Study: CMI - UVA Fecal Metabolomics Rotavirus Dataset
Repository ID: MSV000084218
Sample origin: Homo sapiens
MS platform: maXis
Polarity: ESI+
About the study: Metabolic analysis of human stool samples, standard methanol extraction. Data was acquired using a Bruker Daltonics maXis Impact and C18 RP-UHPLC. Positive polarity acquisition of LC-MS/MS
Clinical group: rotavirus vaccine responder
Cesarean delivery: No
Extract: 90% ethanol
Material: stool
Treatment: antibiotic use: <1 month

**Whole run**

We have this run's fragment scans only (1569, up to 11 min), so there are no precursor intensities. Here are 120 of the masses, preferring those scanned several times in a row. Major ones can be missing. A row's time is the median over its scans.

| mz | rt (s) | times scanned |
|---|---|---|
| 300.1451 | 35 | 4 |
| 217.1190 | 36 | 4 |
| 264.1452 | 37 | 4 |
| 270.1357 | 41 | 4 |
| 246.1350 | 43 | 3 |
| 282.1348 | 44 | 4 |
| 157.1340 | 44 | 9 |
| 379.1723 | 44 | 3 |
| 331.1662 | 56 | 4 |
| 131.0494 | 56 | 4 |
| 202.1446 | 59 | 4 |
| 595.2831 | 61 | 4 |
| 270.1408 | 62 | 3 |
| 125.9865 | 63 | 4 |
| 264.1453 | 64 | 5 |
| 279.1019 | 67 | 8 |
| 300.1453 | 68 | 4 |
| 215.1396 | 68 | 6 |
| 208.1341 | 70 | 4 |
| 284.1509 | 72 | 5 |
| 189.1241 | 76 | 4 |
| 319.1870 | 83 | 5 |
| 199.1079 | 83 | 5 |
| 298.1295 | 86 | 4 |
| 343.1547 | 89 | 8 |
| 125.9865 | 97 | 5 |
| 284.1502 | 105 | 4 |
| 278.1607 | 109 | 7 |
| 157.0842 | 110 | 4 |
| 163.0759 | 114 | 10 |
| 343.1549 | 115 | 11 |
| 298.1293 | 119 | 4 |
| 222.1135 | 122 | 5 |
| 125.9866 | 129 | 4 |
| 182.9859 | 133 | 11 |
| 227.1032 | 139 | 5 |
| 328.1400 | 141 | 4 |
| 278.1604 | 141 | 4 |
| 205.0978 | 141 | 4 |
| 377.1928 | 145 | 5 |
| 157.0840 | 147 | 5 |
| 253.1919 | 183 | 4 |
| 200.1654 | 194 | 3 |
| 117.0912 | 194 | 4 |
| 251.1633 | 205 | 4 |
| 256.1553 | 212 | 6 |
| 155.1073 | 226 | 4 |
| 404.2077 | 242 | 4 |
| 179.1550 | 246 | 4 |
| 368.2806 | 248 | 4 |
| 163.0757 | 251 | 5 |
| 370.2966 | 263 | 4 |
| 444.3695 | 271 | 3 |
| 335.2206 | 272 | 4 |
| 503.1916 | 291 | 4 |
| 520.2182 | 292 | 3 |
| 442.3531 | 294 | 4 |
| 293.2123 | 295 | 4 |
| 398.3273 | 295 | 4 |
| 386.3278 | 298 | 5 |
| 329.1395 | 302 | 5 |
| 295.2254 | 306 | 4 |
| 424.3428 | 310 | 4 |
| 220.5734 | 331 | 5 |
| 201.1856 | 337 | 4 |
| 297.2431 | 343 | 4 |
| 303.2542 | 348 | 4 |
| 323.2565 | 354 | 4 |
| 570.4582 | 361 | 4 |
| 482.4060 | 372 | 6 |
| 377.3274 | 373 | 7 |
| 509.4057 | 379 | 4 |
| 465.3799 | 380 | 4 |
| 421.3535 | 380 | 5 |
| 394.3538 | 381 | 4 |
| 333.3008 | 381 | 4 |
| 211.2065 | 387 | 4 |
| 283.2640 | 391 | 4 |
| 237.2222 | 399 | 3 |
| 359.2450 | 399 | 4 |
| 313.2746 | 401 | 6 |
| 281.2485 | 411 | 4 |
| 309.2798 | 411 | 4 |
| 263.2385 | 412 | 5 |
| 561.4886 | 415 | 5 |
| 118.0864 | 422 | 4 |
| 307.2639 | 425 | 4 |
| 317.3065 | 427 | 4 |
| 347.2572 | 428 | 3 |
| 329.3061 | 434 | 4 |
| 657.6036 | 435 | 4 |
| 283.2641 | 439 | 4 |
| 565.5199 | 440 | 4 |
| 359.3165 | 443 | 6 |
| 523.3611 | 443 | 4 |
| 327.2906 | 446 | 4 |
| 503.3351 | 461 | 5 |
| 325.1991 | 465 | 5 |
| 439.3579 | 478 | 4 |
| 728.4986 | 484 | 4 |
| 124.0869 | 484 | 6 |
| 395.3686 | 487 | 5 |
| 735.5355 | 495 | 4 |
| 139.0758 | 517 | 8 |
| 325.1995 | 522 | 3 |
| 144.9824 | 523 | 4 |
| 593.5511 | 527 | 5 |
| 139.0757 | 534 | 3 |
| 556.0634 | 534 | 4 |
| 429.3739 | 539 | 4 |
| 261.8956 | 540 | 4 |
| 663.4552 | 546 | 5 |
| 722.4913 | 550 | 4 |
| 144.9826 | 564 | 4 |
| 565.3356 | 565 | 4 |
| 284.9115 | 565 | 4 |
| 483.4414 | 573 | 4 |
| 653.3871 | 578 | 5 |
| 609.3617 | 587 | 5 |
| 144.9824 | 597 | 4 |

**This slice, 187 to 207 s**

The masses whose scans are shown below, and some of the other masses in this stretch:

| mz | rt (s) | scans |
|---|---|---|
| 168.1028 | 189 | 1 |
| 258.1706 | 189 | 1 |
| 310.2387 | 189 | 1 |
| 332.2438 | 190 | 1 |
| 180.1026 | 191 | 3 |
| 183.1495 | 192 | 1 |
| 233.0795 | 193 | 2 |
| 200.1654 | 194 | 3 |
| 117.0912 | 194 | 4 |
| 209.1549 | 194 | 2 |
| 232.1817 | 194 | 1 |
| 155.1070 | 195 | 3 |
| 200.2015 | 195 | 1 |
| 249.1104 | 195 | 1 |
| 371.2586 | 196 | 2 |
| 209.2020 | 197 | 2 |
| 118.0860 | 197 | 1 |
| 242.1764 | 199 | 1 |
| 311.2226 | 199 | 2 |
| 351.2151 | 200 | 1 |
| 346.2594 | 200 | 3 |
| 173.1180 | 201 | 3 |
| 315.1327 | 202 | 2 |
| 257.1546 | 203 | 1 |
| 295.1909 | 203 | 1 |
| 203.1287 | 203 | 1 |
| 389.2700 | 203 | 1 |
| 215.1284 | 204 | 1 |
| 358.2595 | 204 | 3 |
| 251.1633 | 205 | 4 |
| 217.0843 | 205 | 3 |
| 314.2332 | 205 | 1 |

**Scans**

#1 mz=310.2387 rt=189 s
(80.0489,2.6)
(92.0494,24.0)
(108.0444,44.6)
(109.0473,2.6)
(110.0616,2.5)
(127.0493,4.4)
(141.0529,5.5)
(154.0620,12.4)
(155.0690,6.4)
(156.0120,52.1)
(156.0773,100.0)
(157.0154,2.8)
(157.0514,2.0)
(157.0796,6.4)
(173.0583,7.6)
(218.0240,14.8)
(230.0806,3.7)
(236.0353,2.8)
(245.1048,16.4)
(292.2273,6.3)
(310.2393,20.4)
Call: Low-mass fragments fit 108.0444 C6H6NO+, 92.0494 C6H6N+. No formula scored well. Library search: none.

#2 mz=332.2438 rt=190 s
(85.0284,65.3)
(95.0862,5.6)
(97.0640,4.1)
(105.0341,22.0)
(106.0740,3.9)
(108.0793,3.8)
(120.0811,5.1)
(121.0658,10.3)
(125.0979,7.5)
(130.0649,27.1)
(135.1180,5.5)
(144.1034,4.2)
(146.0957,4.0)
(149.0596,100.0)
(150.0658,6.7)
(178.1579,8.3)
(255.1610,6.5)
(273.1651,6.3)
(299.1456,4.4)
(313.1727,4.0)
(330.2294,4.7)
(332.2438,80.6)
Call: CAR 10:0;O, C17H33NO5, [M+H]+; acylcarnitine by its class-specific fragments.
Annotated peaks: 332.2438 = C17H34NO5+ (precursor); 149.0596 = C9H9O2+; 130.0649 = C9H8N+; 121.0658 = C8H9O+; 120.0811 = C8H10N+; 105.0341 = C7H5O+; 97.0640 = C6H9O+; 95.0862 = C7H11+; 85.0284 = C4H5O2+

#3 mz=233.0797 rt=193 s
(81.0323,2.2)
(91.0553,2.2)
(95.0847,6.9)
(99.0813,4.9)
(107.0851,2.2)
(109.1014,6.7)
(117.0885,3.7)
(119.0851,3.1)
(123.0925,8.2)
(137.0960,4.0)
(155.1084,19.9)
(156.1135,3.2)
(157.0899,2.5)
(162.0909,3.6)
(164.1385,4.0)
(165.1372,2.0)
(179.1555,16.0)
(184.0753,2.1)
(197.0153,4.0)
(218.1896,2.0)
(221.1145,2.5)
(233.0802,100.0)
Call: Low-mass fragments fit 137.0960 C9H13O+, 119.0851 C9H11+, 109.1014 C8H13+, 107.0851 C8H11+. No formula scored well. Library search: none.

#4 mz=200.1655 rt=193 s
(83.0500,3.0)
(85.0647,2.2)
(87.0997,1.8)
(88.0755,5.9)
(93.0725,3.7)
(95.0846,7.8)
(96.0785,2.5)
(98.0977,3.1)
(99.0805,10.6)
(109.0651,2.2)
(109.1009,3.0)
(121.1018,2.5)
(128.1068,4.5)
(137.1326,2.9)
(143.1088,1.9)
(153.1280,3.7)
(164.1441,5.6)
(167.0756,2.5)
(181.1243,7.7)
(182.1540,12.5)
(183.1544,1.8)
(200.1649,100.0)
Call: Ion formula probably C11H22NO2+.
Annotated peaks: 200.1649 = C11H22NO2+ (precursor); 182.1540 = C11H20NO+ loss of H2O; 164.1441 = C11H18N+ loss of 2 H2O; 153.1280 = C10H17O+ loss of CH5NO; 137.1326 = C10H17+ loss of CH5NO2; 128.1068 = C7H14NO+ loss of C4H8O; 121.1018 = C9H13+; 109.1009 = C8H13+ loss of C3H9NO2; 109.0651 = C7H9O+; 99.0805 = C6H11O+; 88.0755 = C4H10NO+; 85.0647 = C5H9O+; 83.0500 = C5H7O+

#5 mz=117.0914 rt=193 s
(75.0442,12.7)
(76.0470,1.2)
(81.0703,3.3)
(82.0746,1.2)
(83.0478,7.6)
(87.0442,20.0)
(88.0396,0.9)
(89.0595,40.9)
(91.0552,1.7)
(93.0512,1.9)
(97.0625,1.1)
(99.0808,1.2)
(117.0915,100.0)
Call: C6H13O2+; most likely C6H12O2 as [M+H]+. No structure assigned. Class: Fatty Acyls.
Annotated peaks: 117.0915 = C6H13O2+ (precursor); 89.0595 = C4H9O2+ loss of C2H4; 87.0442 = C4H7O2+ loss of C2H6; 81.0703 = C6H9+ loss of 2 H2O; 75.0442 = C3H7O2+ loss of C3H6
Structure candidates for C6H12O2 [M+H]+, most likely first: hexanoate, CCCCCC(=O)O: 0.37; 4-Methylvaleric acid, CC(C)CCC(=O)O: 0.07; 2-Methylvaleric Acid, CCCC(C)C(=O)O: 0.04; 2,2-dimethylbutyric acid, CCC(C)(C)C(=O)O: 0.03; 2-ethylbutyric acid, CCC(CC)C(=O)O: 0.03; not listed: 0.46

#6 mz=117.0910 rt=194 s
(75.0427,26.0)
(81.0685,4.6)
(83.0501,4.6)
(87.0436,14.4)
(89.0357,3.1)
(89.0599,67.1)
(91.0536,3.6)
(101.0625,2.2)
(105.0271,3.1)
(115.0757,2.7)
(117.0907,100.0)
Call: C6H13O2+; most likely C6H12O2 as [M+H]+. No structure assigned. A better scan would help confirm this.
Annotated peaks: 117.0907 = C6H13O2+ (precursor); 89.0599 = C4H9O2+ loss of C2H4; 87.0436 = C4H7O2+ loss of C2H6; 83.0501 = C5H7O+
Structure candidates for C6H12O2 [M+H]+, most likely first: hexanoate, CCCCCC(=O)O: 0.34; Methyl pentanoate, CCCCC(=O)OC: 0.10; 2-ethylbutyric acid, CCC(CC)C(=O)O: 0.06; 4-Methylvaleric acid, CC(C)CCC(=O)O: 0.04; 2-Methylvaleric Acid, CCCC(C)C(=O)O: 0.04; not listed: 0.42

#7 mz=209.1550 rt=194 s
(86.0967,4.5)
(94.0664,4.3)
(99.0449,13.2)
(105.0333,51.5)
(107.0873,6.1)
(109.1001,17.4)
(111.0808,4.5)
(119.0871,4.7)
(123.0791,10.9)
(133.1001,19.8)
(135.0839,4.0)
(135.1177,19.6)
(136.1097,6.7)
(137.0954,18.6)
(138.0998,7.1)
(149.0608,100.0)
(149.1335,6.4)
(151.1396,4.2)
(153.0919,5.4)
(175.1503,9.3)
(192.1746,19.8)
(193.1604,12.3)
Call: The ion is C13H21O2+. A better scan would help confirm this.

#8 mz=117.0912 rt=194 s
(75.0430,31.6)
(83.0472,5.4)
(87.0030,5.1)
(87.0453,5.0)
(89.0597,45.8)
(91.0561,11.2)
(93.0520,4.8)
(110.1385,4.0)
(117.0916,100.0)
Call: The ion is C6H13O2+. A better scan would help confirm this.

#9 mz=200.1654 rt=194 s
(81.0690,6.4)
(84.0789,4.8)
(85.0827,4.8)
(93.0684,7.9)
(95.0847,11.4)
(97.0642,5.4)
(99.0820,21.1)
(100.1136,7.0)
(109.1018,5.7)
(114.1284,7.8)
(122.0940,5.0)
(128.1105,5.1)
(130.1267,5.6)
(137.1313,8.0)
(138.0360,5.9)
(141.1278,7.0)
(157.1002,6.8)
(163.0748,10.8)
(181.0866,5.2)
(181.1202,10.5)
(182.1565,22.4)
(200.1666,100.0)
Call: Mass differences fit C3H9NO2 to 109.1018. Low-mass fragments fit 141.1278 C9H17O+, 114.1284 C7H16N+, 109.1018 C8H13+. No formula scored well. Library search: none.

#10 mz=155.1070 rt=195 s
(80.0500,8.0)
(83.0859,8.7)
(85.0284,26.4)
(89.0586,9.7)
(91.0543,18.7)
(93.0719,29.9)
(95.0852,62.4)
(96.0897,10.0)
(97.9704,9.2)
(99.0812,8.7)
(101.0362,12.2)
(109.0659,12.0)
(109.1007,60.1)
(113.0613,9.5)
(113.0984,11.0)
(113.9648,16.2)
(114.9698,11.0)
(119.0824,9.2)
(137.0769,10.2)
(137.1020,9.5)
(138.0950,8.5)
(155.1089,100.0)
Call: Mass differences fit CH2O2 to 109.1007, C2H6O to 109.0659, C2H4O2 to 95.0852. Low-mass fragments fit 109.1007 C8H13+, 99.0812 C6H11O+, 95.0852 C7H11+, 85.0284 C4H5O2+, 83.0859 C6H11+, 80.0500 C5H6N+. No formula scored well. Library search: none.

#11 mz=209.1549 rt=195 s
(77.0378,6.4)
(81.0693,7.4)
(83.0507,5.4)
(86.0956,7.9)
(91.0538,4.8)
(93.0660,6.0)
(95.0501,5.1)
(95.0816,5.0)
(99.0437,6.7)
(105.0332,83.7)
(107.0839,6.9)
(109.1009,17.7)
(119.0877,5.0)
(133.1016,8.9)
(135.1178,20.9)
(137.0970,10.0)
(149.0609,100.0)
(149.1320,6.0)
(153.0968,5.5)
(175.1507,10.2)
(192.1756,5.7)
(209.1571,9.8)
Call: The ion is C13H21O2+. A better scan would help confirm this.
Annotated peaks: 149.1320 = C11H17+ loss of C2H4O2; 137.0970 = C9H13O+ loss of C4H8O; 135.1178 = C10H15+ loss of C3H6O2; 133.1016 = C10H13+ loss of C3H8O2; 109.1009 = C8H13+; 105.0332 = C7H5O+; 99.0437 = C5H7O2+; 95.0501 = C6H7O+; 91.0538 = C7H7+; 81.0693 = C6H9+; 77.0378 = C6H5+
Structure candidates for C13H20O2 [M+H]+, most likely first: CC(=O)C=CC12OC1(C)CCCC2(C)C: 0.41; hydroxy-beta-ionone, CC(=O)C=CC1=C(C)CC(O)CC1(C)C: 0.06; Nectriatone C, CC(=O)C=CC1(C)C(C)CCC(=O)C1C: 0.04; not listed: 0.49

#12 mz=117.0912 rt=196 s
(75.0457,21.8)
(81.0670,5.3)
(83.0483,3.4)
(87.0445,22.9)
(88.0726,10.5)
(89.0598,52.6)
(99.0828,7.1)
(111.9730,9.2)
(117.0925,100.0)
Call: C6H13O2+; most likely C6H12O2 as [M+H]+. No structure assigned. A better scan would help confirm this.
Annotated peaks: 89.0598 = C4H9O2+ loss of C2H4; 87.0445 = C4H7O2+ loss of C2H6; 83.0483 = C5H7O+
Structure candidates for C6H12O2 [M+H]+, most likely first: 2-Methylvaleric Acid, CCCC(C)C(=O)O: 0.14; 2-ethylbutyric acid, CCC(CC)C(=O)O: 0.12; hexanoate, CCCCCC(=O)O: 0.10; 2,2-dimethylbutyric acid, CCC(C)(C)C(=O)O: 0.09; Butyl acetate, CCCCOC(C)=O: 0.08; not listed: 0.47

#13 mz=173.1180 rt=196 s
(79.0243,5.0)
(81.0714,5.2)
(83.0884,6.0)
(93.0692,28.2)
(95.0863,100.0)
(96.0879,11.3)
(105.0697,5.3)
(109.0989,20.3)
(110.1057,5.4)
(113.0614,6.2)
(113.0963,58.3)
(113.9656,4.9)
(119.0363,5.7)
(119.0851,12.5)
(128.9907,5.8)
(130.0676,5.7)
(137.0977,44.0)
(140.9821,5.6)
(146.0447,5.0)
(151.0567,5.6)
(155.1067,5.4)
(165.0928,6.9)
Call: C9H17O3+; most likely C9H16O3 as [M+H]+. No structure assigned. A better scan would help confirm this.
Annotated peaks: 155.1067 = C9H15O2+ loss of H2O; 119.0851 = C9H11+ loss of 3 H2O; 113.0963 = C7H13O+ loss of C2H4O2; 105.0697 = C8H9+; 95.0863 = C7H11+ loss of C2H6O3; 93.0692 = C7H9+

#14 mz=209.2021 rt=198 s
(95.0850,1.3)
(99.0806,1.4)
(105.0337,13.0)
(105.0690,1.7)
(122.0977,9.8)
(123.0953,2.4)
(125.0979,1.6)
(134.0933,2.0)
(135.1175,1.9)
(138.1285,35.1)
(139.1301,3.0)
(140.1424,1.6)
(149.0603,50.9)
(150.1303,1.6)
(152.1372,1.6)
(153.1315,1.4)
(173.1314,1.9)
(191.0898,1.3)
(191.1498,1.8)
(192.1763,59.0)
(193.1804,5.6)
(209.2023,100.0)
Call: Ion formula probably C13H25N2+. This spectrum alone may not be enough to confirm it.

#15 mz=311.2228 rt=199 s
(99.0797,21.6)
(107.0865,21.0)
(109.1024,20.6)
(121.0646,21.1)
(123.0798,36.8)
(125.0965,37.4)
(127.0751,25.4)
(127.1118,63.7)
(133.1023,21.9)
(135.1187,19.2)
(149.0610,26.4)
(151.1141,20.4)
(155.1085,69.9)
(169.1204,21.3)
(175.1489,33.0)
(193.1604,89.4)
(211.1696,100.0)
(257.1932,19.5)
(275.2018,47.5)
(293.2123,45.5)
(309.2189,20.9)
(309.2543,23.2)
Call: The ion is C18H31O4+. A better scan would help confirm this.
Annotated peaks: 293.2123 = C18H29O3+ loss of H2O; 275.2018 = C18H27O2+ loss of 2 H2O; 211.1696 = C13H23O2+; 175.1489 = C13H19+; 127.1118 = C8H15O+; 127.0751 = C7H11O2+; 125.0965 = C8H13O+; 123.0798 = C8H11O+; 121.0646 = C8H9O+; 107.0865 = C8H11+; 99.0797 = C6H11O+

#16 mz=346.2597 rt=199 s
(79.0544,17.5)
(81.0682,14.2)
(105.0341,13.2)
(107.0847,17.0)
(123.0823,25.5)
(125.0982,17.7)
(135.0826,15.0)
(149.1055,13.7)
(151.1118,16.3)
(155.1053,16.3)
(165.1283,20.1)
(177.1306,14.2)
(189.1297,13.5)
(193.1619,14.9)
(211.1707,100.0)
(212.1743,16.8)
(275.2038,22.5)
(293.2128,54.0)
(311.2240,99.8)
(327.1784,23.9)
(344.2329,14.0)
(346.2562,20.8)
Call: Ion formula probably C18H36NO5+.

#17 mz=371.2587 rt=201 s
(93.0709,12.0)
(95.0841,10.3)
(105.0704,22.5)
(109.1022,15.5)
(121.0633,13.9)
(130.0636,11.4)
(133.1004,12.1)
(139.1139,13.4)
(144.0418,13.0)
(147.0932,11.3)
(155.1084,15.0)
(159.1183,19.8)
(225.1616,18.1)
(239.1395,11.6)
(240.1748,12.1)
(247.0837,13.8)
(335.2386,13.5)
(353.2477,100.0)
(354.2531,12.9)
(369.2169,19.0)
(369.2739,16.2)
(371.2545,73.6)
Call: Mass differences fit H2O to 353.2477. Low-mass fragments fit 105.0704 C8H9+. No formula scored well. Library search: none.

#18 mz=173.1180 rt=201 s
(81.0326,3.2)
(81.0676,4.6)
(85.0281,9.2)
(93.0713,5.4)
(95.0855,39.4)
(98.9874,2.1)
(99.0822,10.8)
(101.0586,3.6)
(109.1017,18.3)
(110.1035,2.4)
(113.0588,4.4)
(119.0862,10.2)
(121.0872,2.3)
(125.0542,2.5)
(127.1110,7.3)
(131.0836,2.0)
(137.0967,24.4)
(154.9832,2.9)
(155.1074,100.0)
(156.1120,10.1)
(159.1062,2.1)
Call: C9H17O3+; most likely C9H16O3 as [M+H]+. No structure assigned.
Annotated peaks: 155.1074 = C9H15O2+ loss of H2O; 137.0967 = C9H13O+ loss of 2 H2O; 127.1110 = C8H15O+ loss of CH2O2; 119.0862 = C9H11+ loss of 3 H2O; 109.1017 = C8H13+ loss of CH2O2 + H2O; 95.0855 = C7H11+ loss of C2H6O3; 85.0281 = C4H5O2+ loss of C5H12O
Structure candidates for C9H16O3 [M+H]+, most likely first: 4-oxononanoic acid, CCCCCC(=O)CCC(=O)O: 0.20; 6-(2-hydroxybutyl)oxan-2-one, CCC(O)CC1CCCC(=O)O1: 0.06; not listed: 0.74

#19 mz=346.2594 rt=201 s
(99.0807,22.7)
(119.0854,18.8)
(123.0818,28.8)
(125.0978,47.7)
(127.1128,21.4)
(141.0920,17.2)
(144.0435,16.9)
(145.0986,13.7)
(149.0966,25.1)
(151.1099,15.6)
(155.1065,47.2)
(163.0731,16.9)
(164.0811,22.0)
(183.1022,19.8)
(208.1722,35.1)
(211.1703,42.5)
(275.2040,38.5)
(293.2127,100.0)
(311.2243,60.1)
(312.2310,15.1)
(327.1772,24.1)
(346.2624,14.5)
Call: Ion formula probably C18H36NO5+. A better scan would help confirm this.

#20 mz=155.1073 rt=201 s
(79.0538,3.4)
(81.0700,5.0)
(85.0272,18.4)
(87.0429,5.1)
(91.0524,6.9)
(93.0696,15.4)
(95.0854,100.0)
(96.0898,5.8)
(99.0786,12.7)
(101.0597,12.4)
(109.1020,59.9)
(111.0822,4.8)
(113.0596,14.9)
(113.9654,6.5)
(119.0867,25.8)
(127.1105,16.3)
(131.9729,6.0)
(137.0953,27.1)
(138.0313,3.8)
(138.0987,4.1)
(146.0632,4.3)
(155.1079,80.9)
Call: C9H15O2+; most likely C9H14O2 as [M+H]+. No structure assigned. A better scan would help confirm this.
Annotated peaks: 155.1079 = C9H15O2+ (precursor); 137.0953 = C9H13O+ loss of H2O; 113.0596 = C6H9O2+ loss of C3H6; 109.1020 = C8H13+ loss of CH2O2; 101.0597 = C5H9O2+ loss of C4H6; 95.0854 = C7H11+ loss of C2H4O2; 93.0696 = C7H9+ loss of C2H6O2; 81.0700 = C6H9+ loss of C3H6O2

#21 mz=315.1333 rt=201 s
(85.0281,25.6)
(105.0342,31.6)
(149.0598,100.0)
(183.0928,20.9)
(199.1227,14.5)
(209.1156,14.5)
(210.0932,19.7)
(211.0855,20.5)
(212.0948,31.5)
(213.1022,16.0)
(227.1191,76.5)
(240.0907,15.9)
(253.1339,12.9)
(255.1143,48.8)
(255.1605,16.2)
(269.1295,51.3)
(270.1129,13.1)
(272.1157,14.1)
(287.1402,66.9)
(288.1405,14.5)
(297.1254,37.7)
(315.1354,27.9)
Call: C17H19N2O4+; most likely C17H18N2O4 as [M+H]+. No structure assigned. A better scan would help confirm this.
Annotated peaks: 315.1354 = C17H19N2O4+ (precursor); 287.1402 = C16H19N2O3+ loss of CO; 272.1157 = C15H16N2O3+•; 270.1129 = C16H16NO3+ loss of CH3NO; 269.1295 = C16H17N2O2+ loss of CH2O2; 253.1339 = C16H17N2O+ loss of CH2O3; 213.1022 = C13H13N2O+; 212.0948 = C13H12N2O+•; 199.1227 = C13H15N2+; 183.0928 = C12H11N2+; 149.0598 = C9H9O2+; 105.0342 = C7H5O+; 85.0281 = C4H5O2+

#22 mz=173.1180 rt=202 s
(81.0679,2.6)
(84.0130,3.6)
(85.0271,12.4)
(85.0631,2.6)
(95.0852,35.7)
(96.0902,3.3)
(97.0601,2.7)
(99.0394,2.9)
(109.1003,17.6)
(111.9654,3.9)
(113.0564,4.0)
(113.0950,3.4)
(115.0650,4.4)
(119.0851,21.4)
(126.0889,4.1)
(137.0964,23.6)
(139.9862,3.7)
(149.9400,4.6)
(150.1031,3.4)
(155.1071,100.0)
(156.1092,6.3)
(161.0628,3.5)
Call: C9H17O3+; most likely C9H16O3 as [M+H]+. No structure assigned. A better scan would help confirm this.
Annotated peaks: 155.1071 = C9H15O2+ loss of H2O; 137.0964 = C9H13O+ loss of 2 H2O; 119.0851 = C9H11+ loss of 3 H2O; 109.1003 = C8H13+ loss of CH2O2 + H2O; 95.0852 = C7H11+ loss of C2H6O3

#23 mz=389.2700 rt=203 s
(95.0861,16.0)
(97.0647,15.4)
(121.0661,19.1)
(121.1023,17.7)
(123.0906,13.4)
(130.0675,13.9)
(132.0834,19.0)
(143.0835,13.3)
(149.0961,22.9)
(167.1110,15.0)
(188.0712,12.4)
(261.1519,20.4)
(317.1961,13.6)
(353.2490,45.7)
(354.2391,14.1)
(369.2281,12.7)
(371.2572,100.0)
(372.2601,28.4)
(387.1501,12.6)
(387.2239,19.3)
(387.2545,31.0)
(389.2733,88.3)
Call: Mass differences fit 2 H2O to 353.2490. Formula candidates: C24H37O4+, score 0.89. Assuming C24H37O4+: assigned ions: 371.2572 C24H35O3+, 353.2490 C24H33O2+, 149.0961 C10H13O+, 121.1023 C9H13+, 97.0647 C6H9O+, 95.0861 C7H11+. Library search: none.

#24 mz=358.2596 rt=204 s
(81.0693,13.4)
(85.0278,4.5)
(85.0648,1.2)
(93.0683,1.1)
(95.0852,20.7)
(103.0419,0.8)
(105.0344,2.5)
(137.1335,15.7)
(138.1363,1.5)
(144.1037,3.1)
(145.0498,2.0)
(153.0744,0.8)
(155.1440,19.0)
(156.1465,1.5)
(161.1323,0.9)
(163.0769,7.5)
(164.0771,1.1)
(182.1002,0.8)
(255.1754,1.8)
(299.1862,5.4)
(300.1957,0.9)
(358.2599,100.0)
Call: Ion formula probably C19H36NO5+. A better scan would help confirm this.
Annotated peaks: 358.2599 = C19H36NO5+ (precursor); 299.1862 = C16H27O5+ loss of C3H9N; 255.1754 = C18H23O+; 161.1323 = C12H17+; 155.1440 = C10H19O+; 145.0498 = C6H9O4+; 137.1335 = C10H17+; 105.0344 = C7H5O+; 95.0852 = C7H11+; 85.0648 = C5H9O+; 85.0278 = C4H5O2+; 81.0693 = C6H9+

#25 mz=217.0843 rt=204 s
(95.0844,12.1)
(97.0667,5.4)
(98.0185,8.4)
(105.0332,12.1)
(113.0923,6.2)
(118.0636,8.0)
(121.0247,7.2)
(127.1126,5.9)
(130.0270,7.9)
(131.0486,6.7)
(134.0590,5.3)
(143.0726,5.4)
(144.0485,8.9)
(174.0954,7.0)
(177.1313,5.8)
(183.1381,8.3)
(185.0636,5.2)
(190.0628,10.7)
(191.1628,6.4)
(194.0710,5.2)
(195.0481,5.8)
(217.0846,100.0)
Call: Ion formula probably C11H14NaO3+.

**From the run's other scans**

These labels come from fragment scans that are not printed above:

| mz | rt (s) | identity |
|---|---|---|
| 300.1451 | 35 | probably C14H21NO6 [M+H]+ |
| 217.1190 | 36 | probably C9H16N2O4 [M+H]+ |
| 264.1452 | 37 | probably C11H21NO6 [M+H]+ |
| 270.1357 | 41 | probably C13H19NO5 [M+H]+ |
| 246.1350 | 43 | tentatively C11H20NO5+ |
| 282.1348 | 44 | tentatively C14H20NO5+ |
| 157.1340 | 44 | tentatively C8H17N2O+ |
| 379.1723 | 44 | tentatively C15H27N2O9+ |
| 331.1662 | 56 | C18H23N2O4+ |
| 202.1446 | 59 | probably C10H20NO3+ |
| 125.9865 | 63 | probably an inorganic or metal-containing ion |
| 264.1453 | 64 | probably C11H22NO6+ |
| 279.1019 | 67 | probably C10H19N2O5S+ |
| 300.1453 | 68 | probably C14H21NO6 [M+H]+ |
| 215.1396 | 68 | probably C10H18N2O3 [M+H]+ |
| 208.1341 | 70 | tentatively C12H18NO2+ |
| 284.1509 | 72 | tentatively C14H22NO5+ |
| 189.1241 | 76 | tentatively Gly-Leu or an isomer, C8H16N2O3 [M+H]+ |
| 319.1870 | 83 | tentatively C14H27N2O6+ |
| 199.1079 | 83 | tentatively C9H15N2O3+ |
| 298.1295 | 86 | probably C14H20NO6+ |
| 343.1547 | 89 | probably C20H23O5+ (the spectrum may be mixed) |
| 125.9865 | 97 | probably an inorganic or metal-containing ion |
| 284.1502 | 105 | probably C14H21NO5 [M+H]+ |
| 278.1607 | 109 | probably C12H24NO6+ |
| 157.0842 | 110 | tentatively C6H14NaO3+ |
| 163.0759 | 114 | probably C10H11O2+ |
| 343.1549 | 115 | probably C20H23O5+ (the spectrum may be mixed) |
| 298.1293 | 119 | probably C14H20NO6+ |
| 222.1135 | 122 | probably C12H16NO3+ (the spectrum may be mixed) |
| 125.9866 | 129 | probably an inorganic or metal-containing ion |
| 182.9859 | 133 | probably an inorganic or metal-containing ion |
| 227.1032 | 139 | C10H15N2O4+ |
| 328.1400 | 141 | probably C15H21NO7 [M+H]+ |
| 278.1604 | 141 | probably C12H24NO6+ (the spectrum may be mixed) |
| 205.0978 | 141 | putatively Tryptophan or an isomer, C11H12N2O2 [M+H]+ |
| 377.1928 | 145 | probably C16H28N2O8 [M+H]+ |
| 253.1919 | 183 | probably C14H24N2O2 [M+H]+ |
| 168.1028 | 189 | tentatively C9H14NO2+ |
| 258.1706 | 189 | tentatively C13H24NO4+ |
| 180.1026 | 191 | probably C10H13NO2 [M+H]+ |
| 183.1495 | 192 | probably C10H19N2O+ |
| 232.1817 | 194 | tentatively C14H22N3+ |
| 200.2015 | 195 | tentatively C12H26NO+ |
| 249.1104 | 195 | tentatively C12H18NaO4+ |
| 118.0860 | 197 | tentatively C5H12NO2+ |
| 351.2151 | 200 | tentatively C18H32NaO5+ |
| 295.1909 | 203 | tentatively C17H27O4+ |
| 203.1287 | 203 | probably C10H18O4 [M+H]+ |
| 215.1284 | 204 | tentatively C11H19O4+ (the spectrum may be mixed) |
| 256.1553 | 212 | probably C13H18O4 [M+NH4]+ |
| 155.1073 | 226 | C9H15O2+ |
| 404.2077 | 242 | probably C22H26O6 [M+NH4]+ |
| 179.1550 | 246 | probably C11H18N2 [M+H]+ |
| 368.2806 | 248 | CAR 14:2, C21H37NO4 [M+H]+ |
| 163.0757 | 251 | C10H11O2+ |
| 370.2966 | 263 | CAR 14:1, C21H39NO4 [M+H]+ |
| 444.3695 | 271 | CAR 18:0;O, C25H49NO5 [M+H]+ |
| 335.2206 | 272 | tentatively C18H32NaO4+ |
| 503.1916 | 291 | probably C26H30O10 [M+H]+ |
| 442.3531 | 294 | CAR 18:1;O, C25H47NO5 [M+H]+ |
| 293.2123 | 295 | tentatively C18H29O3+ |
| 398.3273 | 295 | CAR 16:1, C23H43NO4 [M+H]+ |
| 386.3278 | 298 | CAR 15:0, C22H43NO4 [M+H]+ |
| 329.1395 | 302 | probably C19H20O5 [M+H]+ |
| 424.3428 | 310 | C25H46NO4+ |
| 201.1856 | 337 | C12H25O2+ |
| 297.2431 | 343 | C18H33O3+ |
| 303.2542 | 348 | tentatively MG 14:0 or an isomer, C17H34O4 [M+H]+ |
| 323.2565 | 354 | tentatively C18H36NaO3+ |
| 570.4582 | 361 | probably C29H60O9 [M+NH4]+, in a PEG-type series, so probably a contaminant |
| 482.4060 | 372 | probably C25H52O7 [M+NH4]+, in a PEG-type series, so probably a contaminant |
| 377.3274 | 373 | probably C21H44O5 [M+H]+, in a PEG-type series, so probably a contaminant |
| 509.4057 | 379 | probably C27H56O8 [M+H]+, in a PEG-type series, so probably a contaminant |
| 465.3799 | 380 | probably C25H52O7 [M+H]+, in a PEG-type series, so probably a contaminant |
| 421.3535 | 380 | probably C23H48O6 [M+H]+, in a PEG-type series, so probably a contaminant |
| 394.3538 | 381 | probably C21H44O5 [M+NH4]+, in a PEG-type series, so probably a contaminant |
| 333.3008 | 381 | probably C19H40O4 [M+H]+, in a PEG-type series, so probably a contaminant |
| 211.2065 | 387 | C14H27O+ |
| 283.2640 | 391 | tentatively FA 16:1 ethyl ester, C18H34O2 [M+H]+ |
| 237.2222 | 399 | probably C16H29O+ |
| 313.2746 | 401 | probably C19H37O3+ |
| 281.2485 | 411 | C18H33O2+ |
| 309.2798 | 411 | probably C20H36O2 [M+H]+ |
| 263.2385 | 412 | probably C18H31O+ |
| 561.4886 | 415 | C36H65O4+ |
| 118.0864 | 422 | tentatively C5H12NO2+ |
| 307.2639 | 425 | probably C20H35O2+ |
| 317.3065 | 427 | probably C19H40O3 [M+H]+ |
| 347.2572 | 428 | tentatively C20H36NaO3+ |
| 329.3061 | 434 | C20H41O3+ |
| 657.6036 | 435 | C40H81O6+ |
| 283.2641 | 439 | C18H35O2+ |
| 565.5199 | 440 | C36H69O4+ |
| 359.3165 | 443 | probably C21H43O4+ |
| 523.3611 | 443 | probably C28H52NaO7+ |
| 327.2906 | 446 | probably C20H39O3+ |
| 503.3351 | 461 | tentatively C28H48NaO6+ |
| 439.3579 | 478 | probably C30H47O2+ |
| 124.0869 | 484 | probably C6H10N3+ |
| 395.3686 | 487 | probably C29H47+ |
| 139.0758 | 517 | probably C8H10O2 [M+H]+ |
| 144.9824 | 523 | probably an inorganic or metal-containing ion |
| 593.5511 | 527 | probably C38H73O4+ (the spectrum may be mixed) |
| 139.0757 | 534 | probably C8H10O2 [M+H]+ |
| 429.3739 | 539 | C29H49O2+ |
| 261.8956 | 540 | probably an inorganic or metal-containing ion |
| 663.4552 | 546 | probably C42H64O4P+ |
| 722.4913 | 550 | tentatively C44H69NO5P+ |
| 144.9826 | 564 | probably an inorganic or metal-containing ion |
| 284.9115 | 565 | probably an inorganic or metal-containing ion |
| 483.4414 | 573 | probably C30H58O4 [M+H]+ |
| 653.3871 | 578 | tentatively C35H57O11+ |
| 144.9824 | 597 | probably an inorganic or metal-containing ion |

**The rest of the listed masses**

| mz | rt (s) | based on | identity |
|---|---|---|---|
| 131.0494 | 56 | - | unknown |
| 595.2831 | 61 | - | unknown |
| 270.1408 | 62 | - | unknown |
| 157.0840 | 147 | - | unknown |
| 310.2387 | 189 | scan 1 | unknown |
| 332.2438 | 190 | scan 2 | CAR 10:0;O, C17H33NO5 [M+H]+ |
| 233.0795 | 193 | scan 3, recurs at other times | unknown (perhaps background, or a peak's tail) |
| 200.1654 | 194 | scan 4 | tentatively C11H22NO2+ |
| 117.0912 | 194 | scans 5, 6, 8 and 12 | probably C6H12O2 [M+H]+ |
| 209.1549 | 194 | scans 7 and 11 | probably C13H21O2+ |
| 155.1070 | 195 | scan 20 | probably C9H14O2 [M+H]+ |
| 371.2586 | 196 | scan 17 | unknown |
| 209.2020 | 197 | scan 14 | tentatively C13H25N2+ |
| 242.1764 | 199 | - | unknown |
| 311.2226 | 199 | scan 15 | probably C18H31O4+ |
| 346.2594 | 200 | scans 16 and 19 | tentatively C18H36NO5+ |
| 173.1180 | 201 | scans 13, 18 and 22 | probably C9H16O3 [M+H]+ |
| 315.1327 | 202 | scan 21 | probably C17H18N2O4 [M+H]+ |
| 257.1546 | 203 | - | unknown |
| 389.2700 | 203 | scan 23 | unknown |
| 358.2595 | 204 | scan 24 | tentatively C19H36NO5+ |
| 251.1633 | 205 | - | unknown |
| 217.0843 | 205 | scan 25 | tentatively C11H14NaO3+ |
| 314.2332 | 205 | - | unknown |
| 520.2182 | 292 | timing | probably [M+NH4]+ of the molecule that gives 503.1916 (C26H30O10) |
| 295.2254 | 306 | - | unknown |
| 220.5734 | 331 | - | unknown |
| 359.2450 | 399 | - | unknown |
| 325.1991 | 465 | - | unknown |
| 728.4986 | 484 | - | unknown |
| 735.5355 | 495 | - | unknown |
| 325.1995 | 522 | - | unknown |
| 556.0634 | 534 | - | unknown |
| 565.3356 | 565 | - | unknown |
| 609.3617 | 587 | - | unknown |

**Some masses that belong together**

- At 291 s, 2 masses probably come from one molecule, C26H30O10: 503.1916 [M+H]+ and 520.2182 [M+NH4]+.